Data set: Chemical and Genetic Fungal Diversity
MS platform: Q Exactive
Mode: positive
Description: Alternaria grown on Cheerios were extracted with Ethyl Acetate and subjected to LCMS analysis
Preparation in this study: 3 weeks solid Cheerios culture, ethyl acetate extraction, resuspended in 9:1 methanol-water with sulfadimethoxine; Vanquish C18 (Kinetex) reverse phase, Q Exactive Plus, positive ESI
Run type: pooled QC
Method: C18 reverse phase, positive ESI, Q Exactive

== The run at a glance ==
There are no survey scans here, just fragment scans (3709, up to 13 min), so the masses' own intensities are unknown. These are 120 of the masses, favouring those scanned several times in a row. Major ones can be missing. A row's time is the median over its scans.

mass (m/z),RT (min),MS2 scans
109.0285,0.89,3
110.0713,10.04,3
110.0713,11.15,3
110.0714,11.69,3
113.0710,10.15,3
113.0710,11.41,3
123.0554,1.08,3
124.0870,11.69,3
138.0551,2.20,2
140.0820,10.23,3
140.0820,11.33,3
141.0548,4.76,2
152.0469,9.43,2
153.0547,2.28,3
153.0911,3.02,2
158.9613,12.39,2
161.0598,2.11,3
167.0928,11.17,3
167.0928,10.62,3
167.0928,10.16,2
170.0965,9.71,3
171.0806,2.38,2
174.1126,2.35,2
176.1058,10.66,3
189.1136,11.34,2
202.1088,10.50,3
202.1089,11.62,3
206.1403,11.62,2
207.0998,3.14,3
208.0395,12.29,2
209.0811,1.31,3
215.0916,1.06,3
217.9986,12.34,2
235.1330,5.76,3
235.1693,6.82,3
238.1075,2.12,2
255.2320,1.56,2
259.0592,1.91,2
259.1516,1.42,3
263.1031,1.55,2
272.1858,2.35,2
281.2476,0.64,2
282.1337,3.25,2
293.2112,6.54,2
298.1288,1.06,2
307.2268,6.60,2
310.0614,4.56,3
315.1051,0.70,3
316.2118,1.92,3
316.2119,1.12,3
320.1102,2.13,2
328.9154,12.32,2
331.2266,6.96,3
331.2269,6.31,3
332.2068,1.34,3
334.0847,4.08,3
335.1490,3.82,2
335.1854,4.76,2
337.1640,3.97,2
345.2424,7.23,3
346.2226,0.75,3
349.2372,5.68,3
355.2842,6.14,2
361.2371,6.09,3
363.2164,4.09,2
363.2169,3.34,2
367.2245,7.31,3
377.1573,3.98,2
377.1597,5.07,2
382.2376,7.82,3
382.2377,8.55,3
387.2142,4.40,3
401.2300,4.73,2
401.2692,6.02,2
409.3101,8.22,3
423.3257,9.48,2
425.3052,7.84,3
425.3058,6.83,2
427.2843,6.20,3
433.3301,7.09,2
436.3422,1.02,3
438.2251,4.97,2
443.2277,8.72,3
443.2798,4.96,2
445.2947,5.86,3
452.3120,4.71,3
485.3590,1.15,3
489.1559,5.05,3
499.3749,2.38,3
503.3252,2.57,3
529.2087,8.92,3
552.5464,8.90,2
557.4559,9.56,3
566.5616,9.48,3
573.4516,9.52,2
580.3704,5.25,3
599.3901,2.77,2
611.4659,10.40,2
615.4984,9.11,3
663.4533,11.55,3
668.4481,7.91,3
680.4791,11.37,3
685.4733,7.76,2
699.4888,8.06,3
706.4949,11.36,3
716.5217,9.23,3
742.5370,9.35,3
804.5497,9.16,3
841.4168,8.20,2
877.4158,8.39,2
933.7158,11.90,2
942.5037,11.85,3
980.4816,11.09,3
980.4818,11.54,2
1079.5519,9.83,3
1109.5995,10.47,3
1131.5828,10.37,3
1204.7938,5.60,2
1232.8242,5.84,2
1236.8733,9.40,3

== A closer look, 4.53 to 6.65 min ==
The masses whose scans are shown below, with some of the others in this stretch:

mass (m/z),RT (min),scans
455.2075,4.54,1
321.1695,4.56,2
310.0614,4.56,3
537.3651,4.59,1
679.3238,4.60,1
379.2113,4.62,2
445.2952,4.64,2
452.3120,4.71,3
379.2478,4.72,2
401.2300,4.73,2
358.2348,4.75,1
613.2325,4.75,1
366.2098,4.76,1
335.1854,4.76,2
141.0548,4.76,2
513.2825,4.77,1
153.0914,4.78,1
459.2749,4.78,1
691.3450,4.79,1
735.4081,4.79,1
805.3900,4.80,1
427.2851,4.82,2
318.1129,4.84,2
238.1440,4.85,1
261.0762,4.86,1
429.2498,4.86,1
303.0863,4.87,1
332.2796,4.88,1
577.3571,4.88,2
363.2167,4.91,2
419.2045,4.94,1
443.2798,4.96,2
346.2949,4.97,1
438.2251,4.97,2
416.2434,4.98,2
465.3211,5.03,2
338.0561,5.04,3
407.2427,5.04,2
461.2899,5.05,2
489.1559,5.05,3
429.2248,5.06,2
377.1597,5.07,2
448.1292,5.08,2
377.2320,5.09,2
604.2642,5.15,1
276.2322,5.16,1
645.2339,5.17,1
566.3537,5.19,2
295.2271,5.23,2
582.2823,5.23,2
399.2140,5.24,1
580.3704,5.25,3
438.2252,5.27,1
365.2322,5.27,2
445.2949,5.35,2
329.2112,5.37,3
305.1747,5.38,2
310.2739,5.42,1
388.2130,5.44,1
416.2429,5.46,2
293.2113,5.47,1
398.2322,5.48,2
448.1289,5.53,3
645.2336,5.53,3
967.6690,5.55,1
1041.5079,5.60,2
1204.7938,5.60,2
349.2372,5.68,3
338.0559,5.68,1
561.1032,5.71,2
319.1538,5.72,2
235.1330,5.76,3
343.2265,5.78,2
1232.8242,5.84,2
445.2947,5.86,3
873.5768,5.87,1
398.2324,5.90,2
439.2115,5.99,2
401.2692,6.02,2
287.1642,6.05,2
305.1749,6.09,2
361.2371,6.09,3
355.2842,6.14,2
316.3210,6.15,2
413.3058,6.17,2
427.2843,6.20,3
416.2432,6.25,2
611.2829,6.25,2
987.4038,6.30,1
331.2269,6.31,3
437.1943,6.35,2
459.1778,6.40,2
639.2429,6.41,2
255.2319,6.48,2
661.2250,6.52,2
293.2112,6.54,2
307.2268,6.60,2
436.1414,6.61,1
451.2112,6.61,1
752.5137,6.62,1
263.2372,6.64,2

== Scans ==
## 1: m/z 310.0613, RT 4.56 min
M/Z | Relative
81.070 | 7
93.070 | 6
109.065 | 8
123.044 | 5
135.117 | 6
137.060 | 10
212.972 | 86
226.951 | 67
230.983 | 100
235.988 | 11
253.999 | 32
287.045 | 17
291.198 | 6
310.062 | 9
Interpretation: Reads as inorganic or metal-containing ion. Estimated probability 0.80.

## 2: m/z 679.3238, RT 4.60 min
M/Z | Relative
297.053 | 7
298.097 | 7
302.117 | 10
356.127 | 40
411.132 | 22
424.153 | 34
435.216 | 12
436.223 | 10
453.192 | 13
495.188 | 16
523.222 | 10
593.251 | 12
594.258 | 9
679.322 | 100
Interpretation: Unassigned.

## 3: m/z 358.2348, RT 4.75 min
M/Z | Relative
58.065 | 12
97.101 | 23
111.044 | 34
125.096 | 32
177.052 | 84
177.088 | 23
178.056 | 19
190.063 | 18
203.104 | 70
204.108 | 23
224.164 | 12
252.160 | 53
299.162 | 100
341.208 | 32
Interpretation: Ion formula probably C17H32N3O5+. A better scan would help confirm this.

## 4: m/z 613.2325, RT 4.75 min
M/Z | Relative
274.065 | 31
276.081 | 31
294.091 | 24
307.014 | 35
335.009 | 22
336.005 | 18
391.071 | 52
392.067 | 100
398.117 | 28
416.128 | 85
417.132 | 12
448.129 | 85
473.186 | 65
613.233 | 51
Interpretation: Candidate ion formulas, none certain: C30H37N4O8S+ 0.26.

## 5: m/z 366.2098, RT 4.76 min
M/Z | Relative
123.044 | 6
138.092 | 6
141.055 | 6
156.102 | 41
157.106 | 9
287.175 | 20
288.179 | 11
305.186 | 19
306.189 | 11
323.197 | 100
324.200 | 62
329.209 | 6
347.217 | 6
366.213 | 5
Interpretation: Neutral losses: C2H2O to 324.200, C2H4O2 to 306.189. Low-mass fragments fit 156.102 C8H14NO2+, 141.055 C7H9O3+, 138.092 C8H12NO+, 123.044 C7H7O2+.

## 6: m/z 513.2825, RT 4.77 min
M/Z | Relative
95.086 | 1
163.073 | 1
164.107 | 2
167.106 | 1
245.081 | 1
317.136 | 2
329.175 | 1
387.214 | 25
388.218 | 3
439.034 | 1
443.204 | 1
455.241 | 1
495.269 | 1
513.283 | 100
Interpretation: Ion C28H42NaO7+, likely [M+Na]+ of C28H42O7; structure open. Estimated probability 0.78.
Annotated peaks: 245.081 = C14H13O4+; 317.136 = C16H22NaO5+ (loss of C12H20O2); 387.214 = C21H32NaO5+ (loss of C7H10O2); 513.283 = precursor

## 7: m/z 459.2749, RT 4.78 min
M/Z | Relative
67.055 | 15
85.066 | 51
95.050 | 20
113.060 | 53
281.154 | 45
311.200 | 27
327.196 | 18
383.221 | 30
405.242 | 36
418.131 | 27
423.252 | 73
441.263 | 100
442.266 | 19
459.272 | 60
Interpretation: Ion C27H39O6+, likely [M+H]+ of C27H38O6; structure open. Estimated probability 0.70.
Annotated peaks: 113.060 = C6H9O2+; 281.154 = C19H21O2+ (loss of C8H18O4); 311.200 = C21H27O2+ (loss of C6H12O4); 327.196 = C21H27O3+ (loss of C6H12O3); 383.221 = C24H31O4+ (loss of C3H8O2); 405.242 = C27H33O3+ (loss of 3 H2O); 423.252 = C27H35O4+ (loss of 2 H2O); 441.263 = C27H37O5+ (loss of H2O); 459.272 = precursor

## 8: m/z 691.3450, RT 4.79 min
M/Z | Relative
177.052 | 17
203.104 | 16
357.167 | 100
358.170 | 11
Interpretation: Ion formula probably C38H52NaO10+. This ion alone may not settle the call. Estimated probability 0.64.
Annotated peaks: 177.052 = C8H10NaO3+; 203.104 = C11H16NaO2+; 357.167 = C19H26NaO5+

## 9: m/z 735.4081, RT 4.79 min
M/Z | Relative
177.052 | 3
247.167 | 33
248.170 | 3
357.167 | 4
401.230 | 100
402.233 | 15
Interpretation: Ion formula probably C41H60NaO10+. This ion alone may not settle the call. Estimated probability 0.73.
Annotated peaks: 247.167 = C14H24NaO2+; 357.167 = C19H26NaO5+; 401.230 = C22H34NaO5+

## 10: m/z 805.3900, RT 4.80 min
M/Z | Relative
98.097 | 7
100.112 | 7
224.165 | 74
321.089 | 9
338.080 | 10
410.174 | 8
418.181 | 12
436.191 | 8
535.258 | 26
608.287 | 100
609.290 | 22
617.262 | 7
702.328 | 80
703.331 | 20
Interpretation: Low-mass fragments fit 100.112 C6H14N+, 98.097 C6H12N+.

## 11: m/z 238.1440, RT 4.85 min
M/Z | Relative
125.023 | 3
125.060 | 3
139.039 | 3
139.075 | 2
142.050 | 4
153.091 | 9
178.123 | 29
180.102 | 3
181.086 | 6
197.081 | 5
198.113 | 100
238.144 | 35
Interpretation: The ion is C13H20NO3+. Estimated probability 1.00.
Annotated peaks: 153.091 = C9H13O2+ (loss of C4H7NO); 178.123 = C11H16NO+ (loss of C2H4O2); 181.086 = C10H13O3+ (loss of C3H7N); 198.113 = C10H16NO3+ (loss of C3H4); 238.144 = precursor

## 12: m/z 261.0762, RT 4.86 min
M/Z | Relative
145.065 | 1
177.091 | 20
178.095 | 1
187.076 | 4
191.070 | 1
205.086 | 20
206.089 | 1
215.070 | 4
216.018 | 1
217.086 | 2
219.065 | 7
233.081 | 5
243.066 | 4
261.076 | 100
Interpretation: The ion is C14H13O5+. Estimated probability 0.99.
Annotated peaks: 177.091 = C11H13O2+ (loss of C3O3); 187.076 = C12H11O2+ (loss of C2H2O3); 191.070 = C11H11O3+ (loss of C3H2O2); 205.086 = C12H13O3+ (loss of C2O2); 215.070 = C13H11O3+ (loss of CH2O2); 217.086 = C13H13O3+ (loss of CO2); 219.065 = C12H11O4+ (loss of C2H2O); 233.081 = C13H13O4+ (loss of CO); 243.066 = C14H11O4+ (loss of H2O); 261.076 = precursor

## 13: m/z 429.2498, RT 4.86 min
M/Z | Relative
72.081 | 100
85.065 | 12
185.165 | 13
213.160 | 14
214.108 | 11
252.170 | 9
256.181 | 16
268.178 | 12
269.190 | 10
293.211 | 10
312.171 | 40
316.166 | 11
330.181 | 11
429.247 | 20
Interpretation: The ion is C23H33N4O4+. Estimated probability 0.93.
Annotated peaks: 72.081 = C4H10N+; 85.065 = C5H9O+; 185.165 = C10H21N2O+; 213.160 = C11H21N2O2+; 214.108 = C10H16NO4+; 252.170 = C13H22N3O2+ (loss of C10H11NO2); 256.181 = C16H22N3+ (loss of C7H11NO4); 268.178 = C14H24N2O3+•; 269.190 = C19H25O+ (loss of C4H8N4O3); 293.211 = C18H29O3+ (loss of C5H4N4O); 312.171 = C18H22N3O2+ (loss of C5H11NO2); 316.166 = C17H22N3O3+ (loss of C6H11NO); 330.181 = C18H24N3O3+ (loss of C5H9NO); 429.247 = precursor

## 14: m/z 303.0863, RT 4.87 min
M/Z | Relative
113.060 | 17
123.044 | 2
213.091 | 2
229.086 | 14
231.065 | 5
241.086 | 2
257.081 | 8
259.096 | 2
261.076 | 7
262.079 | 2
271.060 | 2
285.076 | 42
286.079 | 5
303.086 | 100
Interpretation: The ion is C16H15O6+. Estimated probability 1.00.
Annotated peaks: 113.060 = C6H9O2+ (loss of C10H6O4); 123.044 = C7H7O2+ (loss of C9H8O4); 213.091 = C14H13O2+ (loss of C2H2O4); 229.086 = C14H13O3+ (loss of C2H2O3); 231.065 = C13H11O4+ (loss of C3H4O2); 241.086 = C15H13O3+ (loss of CH2O3); 257.081 = C15H13O4+ (loss of CH2O2); 259.096 = C15H15O4+ (loss of CO2); 261.076 = C14H13O5+ (loss of C2H2O); 271.060 = C15H11O5+ (loss of CH4O); 285.076 = C16H13O5+ (loss of H2O); 303.086 = precursor

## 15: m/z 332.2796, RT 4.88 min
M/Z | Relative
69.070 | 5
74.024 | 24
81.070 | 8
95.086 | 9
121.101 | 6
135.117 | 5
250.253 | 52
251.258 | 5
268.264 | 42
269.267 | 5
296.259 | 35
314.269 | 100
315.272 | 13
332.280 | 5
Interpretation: Ion C18H38NO4+, likely [M+H]+ of C18H37NO4; structure open. Estimated probability 1.00.
Annotated peaks: 69.070 = C5H9+; 74.024 = C2H4NO2+; 81.070 = C6H9+; 95.086 = C7H11+; 121.101 = C9H13+; 135.117 = C10H15+; 250.253 = C17H32N+; 268.264 = C17H34NO+ (loss of CH2O2 + H2O); 296.259 = C18H34NO2+ (loss of 2 H2O); 314.269 = C18H36NO3+ (loss of H2O); 332.280 = precursor
Candidates for C18H37NO4 [M+H]+, with the chance of each: Simplifungin, CCCCCCC(O)CCCCCCCCC(O)C(N)C(=O)O: 10%; CCCCCCCCCCCCCC(O)CC(O)C(N)C(=O)O (in silico): 3%; none of these: 87%

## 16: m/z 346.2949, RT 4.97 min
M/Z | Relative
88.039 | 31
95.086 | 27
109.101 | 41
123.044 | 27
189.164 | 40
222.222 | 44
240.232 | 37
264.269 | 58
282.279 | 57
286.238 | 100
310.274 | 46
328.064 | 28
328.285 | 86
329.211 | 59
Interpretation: Ion C19H40NO4+, likely [M+H]+ of C19H39NO4; structure open. Estimated probability 0.86.
Annotated peaks: 88.039 = C3H6NO2+; 95.086 = C7H11+; 109.101 = C8H13+; 123.044 = C7H7O2+; 189.164 = C14H21+; 240.232 = C15H30NO+ (loss of C4H10O3); 264.269 = C18H34N+; 282.279 = C18H36NO+ (loss of CH2O2 + H2O); 286.238 = C16H32NO3+ (loss of C3H8O); 310.274 = C19H36NO2+ (loss of 2 H2O); 328.285 = C19H38NO3+ (loss of H2O)

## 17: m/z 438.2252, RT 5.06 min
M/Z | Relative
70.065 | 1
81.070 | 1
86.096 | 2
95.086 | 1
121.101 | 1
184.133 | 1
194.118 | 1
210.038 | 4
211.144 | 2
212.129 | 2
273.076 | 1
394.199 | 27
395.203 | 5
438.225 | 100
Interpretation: Ion C24H33NNaO5+, likely [M+Na]+ of C24H33NO5; structure open. Estimated probability 0.77.
Annotated peaks: 81.070 = C6H9+; 86.096 = C5H12N+; 184.133 = C10H18NO2+; 210.038 = C7H9NNaO5+; 212.129 = C11H18NO3+; 394.199 = C22H29NNaO4+ (loss of C2H4O); 438.225 = precursor

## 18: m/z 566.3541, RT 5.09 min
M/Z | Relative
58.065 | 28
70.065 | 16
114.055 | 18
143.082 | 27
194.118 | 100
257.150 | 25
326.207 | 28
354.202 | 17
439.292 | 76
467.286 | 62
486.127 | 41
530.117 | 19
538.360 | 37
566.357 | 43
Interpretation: [M+H]+ of C28H47N5O7; a weak lead is CCC(C)C1NC(=O)C2CCCN2C(=O)C(CC(C)C)OC(=O)CCNC(=O)C(C)NC(=O)C(C(C)C)NC1=O or something close to it. Estimated probability 0.52.
Annotated peaks: 58.065 = C3H8N+; 70.065 = C4H8N+; 114.055 = C5H8NO2+; 143.082 = C6H11N2O2+; 194.118 = C11H16NO2+; 257.150 = C12H21N2O4+; 326.207 = C16H28N3O4+; 354.202 = C17H28N3O5+; 439.292 = C22H39N4O5+ (loss of C6H9NO2); 467.286 = C23H39N4O6+ (loss of C5H9NO); 538.360 = C27H48N5O6+ (loss of CO); 566.357 = precursor

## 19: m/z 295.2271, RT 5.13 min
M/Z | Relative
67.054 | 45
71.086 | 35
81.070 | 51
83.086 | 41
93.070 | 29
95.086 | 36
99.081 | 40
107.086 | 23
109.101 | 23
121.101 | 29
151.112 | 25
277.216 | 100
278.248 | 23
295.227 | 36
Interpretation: Neutral losses: H2O to 277.216. Low-mass fragments fit 151.112 C10H15O+, 121.101 C9H13+, 109.101 C8H13+, 107.086 C8H11+, 99.081 C6H11O+, 95.086 C7H11+, 93.070 C7H9+, 83.086 C6H11+, 81.070 C6H9+, 71.086 C5H11+, 67.054 C5H7+.

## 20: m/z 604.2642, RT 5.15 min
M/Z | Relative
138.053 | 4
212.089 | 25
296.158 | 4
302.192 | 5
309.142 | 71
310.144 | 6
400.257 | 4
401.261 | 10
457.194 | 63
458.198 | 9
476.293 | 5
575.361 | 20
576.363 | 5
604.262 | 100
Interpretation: Ion C31H39N3NaO8+, likely [M+Na]+ of C31H39N3O8; structure open. Estimated probability 0.75.
Annotated peaks: 138.053 = C5H9NNaO2+; 212.089 = C8H15NNaO4+; 296.158 = C12H23N3NaO4+; 309.142 = C13H22N2NaO5+; 457.194 = C22H30N2NaO7+ (loss of C9H9NO); 476.293 = C29H38N3O3+ (loss of C2HNaO5); 604.262 = precursor

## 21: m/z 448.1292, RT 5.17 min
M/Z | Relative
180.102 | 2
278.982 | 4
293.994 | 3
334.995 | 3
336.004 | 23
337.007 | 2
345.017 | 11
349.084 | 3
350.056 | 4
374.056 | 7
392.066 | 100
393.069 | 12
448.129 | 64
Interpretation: Reads as metal adduct ion. Estimated probability 0.50.

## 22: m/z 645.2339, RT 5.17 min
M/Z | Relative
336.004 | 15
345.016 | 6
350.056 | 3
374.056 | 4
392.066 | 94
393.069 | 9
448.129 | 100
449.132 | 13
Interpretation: Ion formula probably C33H39O13+. What was isolated is the M+2 isotope of that ion.

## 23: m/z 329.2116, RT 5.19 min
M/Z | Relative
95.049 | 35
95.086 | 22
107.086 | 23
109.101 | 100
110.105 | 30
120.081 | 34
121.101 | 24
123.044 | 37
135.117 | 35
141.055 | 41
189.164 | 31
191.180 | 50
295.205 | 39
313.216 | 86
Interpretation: Candidate ion formulas, none certain: C21H29O3+ 0.72. Under C21H29O3+: assigned product ions: 191.180 C14H23+, 189.164 C14H21+, 141.055 C7H9O3+, 135.117 C10H15+, 123.044 C7H7O2+, 121.101 C9H13+, 109.101 C8H13+, 107.086 C8H11+, 95.086 C7H11+, 95.049 C6H7O+.

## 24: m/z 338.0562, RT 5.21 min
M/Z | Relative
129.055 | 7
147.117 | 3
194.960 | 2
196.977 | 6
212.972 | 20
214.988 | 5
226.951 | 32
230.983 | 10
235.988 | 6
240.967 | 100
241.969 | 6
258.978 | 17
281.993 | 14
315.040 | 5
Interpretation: Reads as inorganic or metal-containing ion. Estimated probability 0.80.

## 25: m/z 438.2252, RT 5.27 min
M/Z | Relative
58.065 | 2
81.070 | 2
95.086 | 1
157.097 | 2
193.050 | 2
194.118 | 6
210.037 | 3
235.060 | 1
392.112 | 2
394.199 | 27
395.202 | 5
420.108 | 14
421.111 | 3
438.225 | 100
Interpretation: Ion C24H33NNaO5+, likely [M+Na]+ of C24H33NO5; structure open. Estimated probability 0.86.
Annotated peaks: 58.065 = C3H8N+; 81.070 = C6H9+; 95.086 = C7H11+; 193.050 = C10H9O4+; 194.118 = C11H16NO2+; 210.037 = C7H9NNaO5+; 235.060 = C12H11O5+; 394.199 = C22H29NNaO4+ (loss of C2H4O); 438.225 = precursor

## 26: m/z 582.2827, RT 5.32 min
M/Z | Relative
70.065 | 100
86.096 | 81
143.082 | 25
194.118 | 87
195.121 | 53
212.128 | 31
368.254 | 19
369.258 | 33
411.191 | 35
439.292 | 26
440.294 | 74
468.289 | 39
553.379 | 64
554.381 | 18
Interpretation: Comes out with scan 20, and together they fit one molecule, C31H39N3O8, as [M+Na]+ there and [M+H]+ here. So this ion is probably C31H40N3O8+.
Annotated peaks: 70.065 = C4H8N+; 86.096 = C5H12N+; 143.082 = C6H11N2O2+; 194.118 = C11H16NO2+; 212.128 = C11H18NO3+; 368.254 = C19H34N3O4+; 369.258 = C28H33+; 411.191 = C23H27N2O5+ (loss of C8H13NO3)

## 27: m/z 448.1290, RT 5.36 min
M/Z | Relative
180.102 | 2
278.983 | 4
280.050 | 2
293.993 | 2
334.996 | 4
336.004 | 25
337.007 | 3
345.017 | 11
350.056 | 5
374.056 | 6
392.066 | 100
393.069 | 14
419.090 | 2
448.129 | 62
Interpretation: Reads as metal adduct ion. Estimated probability 0.50.

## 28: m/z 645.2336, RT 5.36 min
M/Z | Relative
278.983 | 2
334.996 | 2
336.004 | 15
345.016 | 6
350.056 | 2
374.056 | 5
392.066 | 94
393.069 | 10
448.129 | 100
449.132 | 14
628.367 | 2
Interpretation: Ion formula probably C33H39O13+. What was isolated is the M+2 isotope of that ion.

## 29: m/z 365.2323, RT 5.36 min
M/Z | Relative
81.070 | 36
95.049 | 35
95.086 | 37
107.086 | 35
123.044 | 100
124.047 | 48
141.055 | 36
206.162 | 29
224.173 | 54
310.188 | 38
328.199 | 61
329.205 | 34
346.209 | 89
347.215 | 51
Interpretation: Ion C21H33O5+, likely [M+H]+ of C21H32O5; structure open. Some main peaks are unassigned, so the spectrum may be mixed.

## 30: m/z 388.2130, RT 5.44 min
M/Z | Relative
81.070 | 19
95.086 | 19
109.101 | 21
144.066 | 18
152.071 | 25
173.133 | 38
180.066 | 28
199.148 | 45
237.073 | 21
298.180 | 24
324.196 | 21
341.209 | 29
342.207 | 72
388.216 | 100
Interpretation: Ion C22H30NO5+, likely [M+H]+ of C22H29NO5; structure open. A better scan would help confirm this. Estimated probability 0.71.
Annotated peaks: 81.070 = C6H9+; 95.086 = C7H11+; 109.101 = C8H13+; 144.066 = C6H10NO3+; 152.071 = C8H10NO2+; 173.133 = C13H17+; 180.066 = C9H10NO3+; 199.148 = C15H19+ (loss of C7H11NO5); 298.180 = C19H24NO2+ (loss of C3H6O3); 324.196 = C21H26NO2+ (loss of CH2O2 + H2O); 342.207 = C21H28NO3+ (loss of CH2O2); 388.216 = precursor

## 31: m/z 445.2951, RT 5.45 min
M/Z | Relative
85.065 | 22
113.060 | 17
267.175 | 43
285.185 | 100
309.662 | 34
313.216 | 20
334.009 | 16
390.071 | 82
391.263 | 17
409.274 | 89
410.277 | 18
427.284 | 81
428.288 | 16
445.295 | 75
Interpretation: Ion C27H41O5+, likely [M+H]+ of C27H40O5; structure open. Estimated probability 0.79.
Annotated peaks: 85.065 = C5H9O+; 113.060 = C6H9O2+; 267.175 = C19H23O+ (loss of C8H18O4); 285.185 = C19H25O2+ (loss of C8H16O3); 313.216 = C21H29O2+ (loss of C6H12O3); 391.263 = C27H35O2+ (loss of 3 H2O); 409.274 = C27H37O3+ (loss of 2 H2O); 427.284 = C27H39O4+ (loss of H2O); 445.295 = precursor

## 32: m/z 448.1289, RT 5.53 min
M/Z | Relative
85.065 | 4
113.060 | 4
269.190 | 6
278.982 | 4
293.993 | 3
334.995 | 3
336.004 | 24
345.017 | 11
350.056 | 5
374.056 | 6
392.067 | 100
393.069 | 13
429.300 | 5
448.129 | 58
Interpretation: Reads as metal adduct ion. Estimated probability 0.50.

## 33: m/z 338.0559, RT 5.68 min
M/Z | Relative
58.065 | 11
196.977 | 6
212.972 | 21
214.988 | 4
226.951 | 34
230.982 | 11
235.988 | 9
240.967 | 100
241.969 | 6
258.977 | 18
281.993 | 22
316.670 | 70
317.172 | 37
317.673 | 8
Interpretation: Reads as inorganic or metal-containing ion. A better scan would help confirm this. Estimated probability 0.78.

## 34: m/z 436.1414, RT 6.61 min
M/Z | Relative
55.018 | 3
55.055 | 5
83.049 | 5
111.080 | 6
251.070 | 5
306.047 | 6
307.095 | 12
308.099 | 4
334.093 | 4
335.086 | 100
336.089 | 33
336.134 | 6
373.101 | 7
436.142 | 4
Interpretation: Low-mass fragments fit 111.080 C7H11O+, 83.049 C5H7O+.

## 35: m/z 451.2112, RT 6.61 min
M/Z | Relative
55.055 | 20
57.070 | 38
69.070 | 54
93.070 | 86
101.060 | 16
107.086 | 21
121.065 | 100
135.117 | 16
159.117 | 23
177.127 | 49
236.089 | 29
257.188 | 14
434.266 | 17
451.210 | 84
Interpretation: Ion formula probably C27H31O6+. Estimated probability 0.63.
Annotated peaks: 55.055 = C4H7+; 57.070 = C4H9+; 69.070 = C5H9+; 93.070 = C7H9+; 101.060 = C5H9O2+; 107.086 = C8H11+; 121.065 = C8H9O+; 135.117 = C10H15+; 159.117 = C12H15+; 177.127 = C12H17O+; 451.210 = precursor

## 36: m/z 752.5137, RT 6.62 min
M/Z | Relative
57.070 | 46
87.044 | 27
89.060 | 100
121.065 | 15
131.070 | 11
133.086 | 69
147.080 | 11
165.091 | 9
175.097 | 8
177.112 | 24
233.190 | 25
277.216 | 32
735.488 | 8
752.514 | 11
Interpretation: [M+NH4]+ of C38H70O13, probably CC(C)(C)CC(C)(C)c1ccc(OCCOCCOCCOCCOCCOCCOCCOCCOCCOCCOCCOCCO)cc1. Estimated probability 0.74. Likely class: Benzene and substituted derivatives.
Annotated peaks: 57.070 = C4H9+ (*C(C)(C)C); 87.044 = C4H7O2+; 89.060 = C4H9O2+ (*CCOCCO); 121.065 = C8H9O+; 131.070 = C6H11O3+; 133.086 = C6H13O3+ (*CCOCCOCCO); 147.080 = C10H11O+; 165.091 = C10H13O2+; 175.097 = C8H15O4+; 177.112 = C8H17O4+ (*CCOCCOCCOCCO); 233.190 = C16H25O+ (*CCOc1ccc(C(C)(C)CC(C)(C)C)cc1); 277.216 = C18H29O2+ (*CCOCCOc1ccc(C(C)(C)CC(C)(C)C)cc1); 735.488 = C38H71O13+ (loss of NH3); 752.514 = precursor
Candidates for C38H70O13 [M+NH4]+, with the chance of each: CC(C)(C)CC(C)(C)c1ccc(OCCOCCOCCOCCOCCOCCOCCOCCOCCOCCOCCOCCO)cc1: 74%; CCCCCCCCc1ccc(OCCOCCOCCOCCOCCOCCOCCOCCOCCOCCOCCOCCO)cc1: 4%; none of these: 22%

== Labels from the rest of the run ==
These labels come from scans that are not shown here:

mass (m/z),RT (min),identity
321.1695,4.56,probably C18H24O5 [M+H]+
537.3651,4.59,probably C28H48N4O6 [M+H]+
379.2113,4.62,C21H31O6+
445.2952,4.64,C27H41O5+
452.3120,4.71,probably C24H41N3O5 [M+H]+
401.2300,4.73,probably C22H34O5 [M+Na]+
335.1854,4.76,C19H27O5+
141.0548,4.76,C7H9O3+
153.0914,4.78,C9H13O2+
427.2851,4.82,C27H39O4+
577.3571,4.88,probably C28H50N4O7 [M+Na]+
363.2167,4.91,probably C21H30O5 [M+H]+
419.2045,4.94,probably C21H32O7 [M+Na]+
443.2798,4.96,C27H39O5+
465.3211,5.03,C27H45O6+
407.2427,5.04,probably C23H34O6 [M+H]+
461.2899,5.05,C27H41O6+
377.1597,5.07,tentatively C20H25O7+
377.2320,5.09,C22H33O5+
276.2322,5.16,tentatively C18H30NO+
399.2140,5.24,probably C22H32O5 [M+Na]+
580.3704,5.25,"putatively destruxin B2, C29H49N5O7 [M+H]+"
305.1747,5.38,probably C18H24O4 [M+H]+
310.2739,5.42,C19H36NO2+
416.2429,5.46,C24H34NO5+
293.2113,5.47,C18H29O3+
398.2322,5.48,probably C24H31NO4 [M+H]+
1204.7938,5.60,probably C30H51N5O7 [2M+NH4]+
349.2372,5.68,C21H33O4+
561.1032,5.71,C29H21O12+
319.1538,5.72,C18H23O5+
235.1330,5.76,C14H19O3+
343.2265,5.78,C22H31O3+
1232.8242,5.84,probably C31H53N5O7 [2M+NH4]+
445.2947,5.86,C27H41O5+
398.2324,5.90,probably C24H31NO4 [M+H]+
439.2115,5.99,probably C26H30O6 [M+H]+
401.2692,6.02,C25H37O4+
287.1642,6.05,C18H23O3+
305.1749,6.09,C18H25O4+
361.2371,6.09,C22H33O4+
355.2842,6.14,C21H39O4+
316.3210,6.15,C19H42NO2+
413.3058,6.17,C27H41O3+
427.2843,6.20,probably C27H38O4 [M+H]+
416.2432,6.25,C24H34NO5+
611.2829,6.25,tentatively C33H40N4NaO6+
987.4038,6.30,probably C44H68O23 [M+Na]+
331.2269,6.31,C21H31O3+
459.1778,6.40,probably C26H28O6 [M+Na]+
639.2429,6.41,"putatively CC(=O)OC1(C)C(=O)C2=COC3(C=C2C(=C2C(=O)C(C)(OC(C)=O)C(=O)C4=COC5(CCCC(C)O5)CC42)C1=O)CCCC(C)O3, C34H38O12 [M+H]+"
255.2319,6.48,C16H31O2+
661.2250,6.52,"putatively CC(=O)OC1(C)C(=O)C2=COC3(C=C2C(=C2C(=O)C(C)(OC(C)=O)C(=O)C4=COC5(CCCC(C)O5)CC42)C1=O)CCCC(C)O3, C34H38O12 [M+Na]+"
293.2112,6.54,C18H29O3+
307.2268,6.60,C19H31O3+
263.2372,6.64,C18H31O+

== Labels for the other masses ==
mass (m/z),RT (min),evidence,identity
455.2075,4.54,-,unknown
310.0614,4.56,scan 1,probably an inorganic or metal-containing ion
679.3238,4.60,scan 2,unknown
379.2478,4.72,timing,probably [M+H]+ of the molecule that gives 401.2300 (C22H34O5)
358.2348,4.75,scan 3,tentatively C17H32N3O5+
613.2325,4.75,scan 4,unknown
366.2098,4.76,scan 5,unknown
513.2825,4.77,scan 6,probably C28H42O7 [M+Na]+
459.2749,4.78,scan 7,probably C27H38O6 [M+H]+
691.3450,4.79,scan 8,tentatively C38H52NaO10+
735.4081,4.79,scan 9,tentatively C41H60NaO10+
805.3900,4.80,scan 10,unknown
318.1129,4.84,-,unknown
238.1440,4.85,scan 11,C13H20NO3+
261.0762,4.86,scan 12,C14H13O5+
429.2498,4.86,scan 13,C23H33N4O4+
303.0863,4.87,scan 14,C16H15O6+
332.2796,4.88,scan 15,probably C18H37NO4 [M+H]+
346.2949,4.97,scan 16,probably C19H39NO4 [M+H]+
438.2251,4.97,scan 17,probably C24H33NO5 [M+Na]+
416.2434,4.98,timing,probably [M+H]+ of the molecule that gives 438.2251 (C24H33NO5)
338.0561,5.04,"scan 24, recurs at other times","probably an inorganic or metal-containing ion (perhaps background, or a peak's tail)"
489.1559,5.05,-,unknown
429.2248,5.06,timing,probably [M+Na]+ of the molecule that gives 407.2427 (C23H34O6)
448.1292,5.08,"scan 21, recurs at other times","probably a metal adduct ion (perhaps background, or a peak's tail)"
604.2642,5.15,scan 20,probably C31H39N3O8 [M+Na]+
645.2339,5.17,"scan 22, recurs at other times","perhaps an isotope peak of C33H39O13+ (perhaps background, or a peak's tail)"
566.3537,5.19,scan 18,"tentatively CCC(C)C1NC(=O)C2CCCN2C(=O)C(CC(C)C)OC(=O)CCNC(=O)C(C)NC(=O)C(C(C)C)NC1=O or an isomer, C28H47N5O7 [M+H]+"
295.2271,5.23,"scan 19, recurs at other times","unknown (perhaps background, or a peak's tail)"
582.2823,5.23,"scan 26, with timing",probably [M+H]+ of the molecule that gives 604.2642 (C31H39N3O8)
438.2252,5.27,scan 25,probably C24H33NO5 [M+Na]+
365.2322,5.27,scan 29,probably C21H32O5 [M+H]+ (the spectrum may be mixed)
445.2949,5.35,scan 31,probably C27H40O5 [M+H]+
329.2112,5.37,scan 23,unknown
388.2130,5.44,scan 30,probably C22H29NO5 [M+H]+
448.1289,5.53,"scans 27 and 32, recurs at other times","probably a metal adduct ion (perhaps background, or a peak's tail)"
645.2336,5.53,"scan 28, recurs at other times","perhaps an isotope peak of C33H39O13+ (perhaps background, or a peak's tail)"
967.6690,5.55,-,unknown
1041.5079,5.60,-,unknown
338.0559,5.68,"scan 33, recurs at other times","probably an inorganic or metal-containing ion (perhaps background, or a peak's tail)"
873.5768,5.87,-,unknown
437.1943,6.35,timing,probably [M+H]+ of the molecule that gives 459.1778 (C26H28O6)
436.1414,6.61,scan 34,unknown
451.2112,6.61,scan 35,tentatively C27H31O6+
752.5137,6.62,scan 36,"likely CC(C)(C)CC(C)(C)c1ccc(OCCOCCOCCOCCOCCOCCOCCOCCOCCOCCOCCOCCO)cc1, C38H70O13 [M+NH4]+, usually a lab contaminant"

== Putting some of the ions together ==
- At 4.73 min, 2 masses probably come from one molecule, C22H34O5: 401.2300 [M+Na]+ and 379.2478 [M+H]+.
- At 4.97 min, 2 masses probably come from one molecule, C24H33NO5: 438.2251 [M+Na]+ and 416.2434 [M+H]+.
- At 5.04 min, 2 masses probably come from one molecule, C23H34O6: 407.2427 [M+H]+ and 429.2248 [M+Na]+.
- At 5.15 min, 2 masses probably come from one molecule, C31H39N3O8: 604.2642 [M+Na]+ and 582.2823 [M+H]+.
- At 6.40 min, 2 masses probably come from one molecule, C26H28O6: 459.1778 [M+Na]+ and 437.1943 [M+H]+.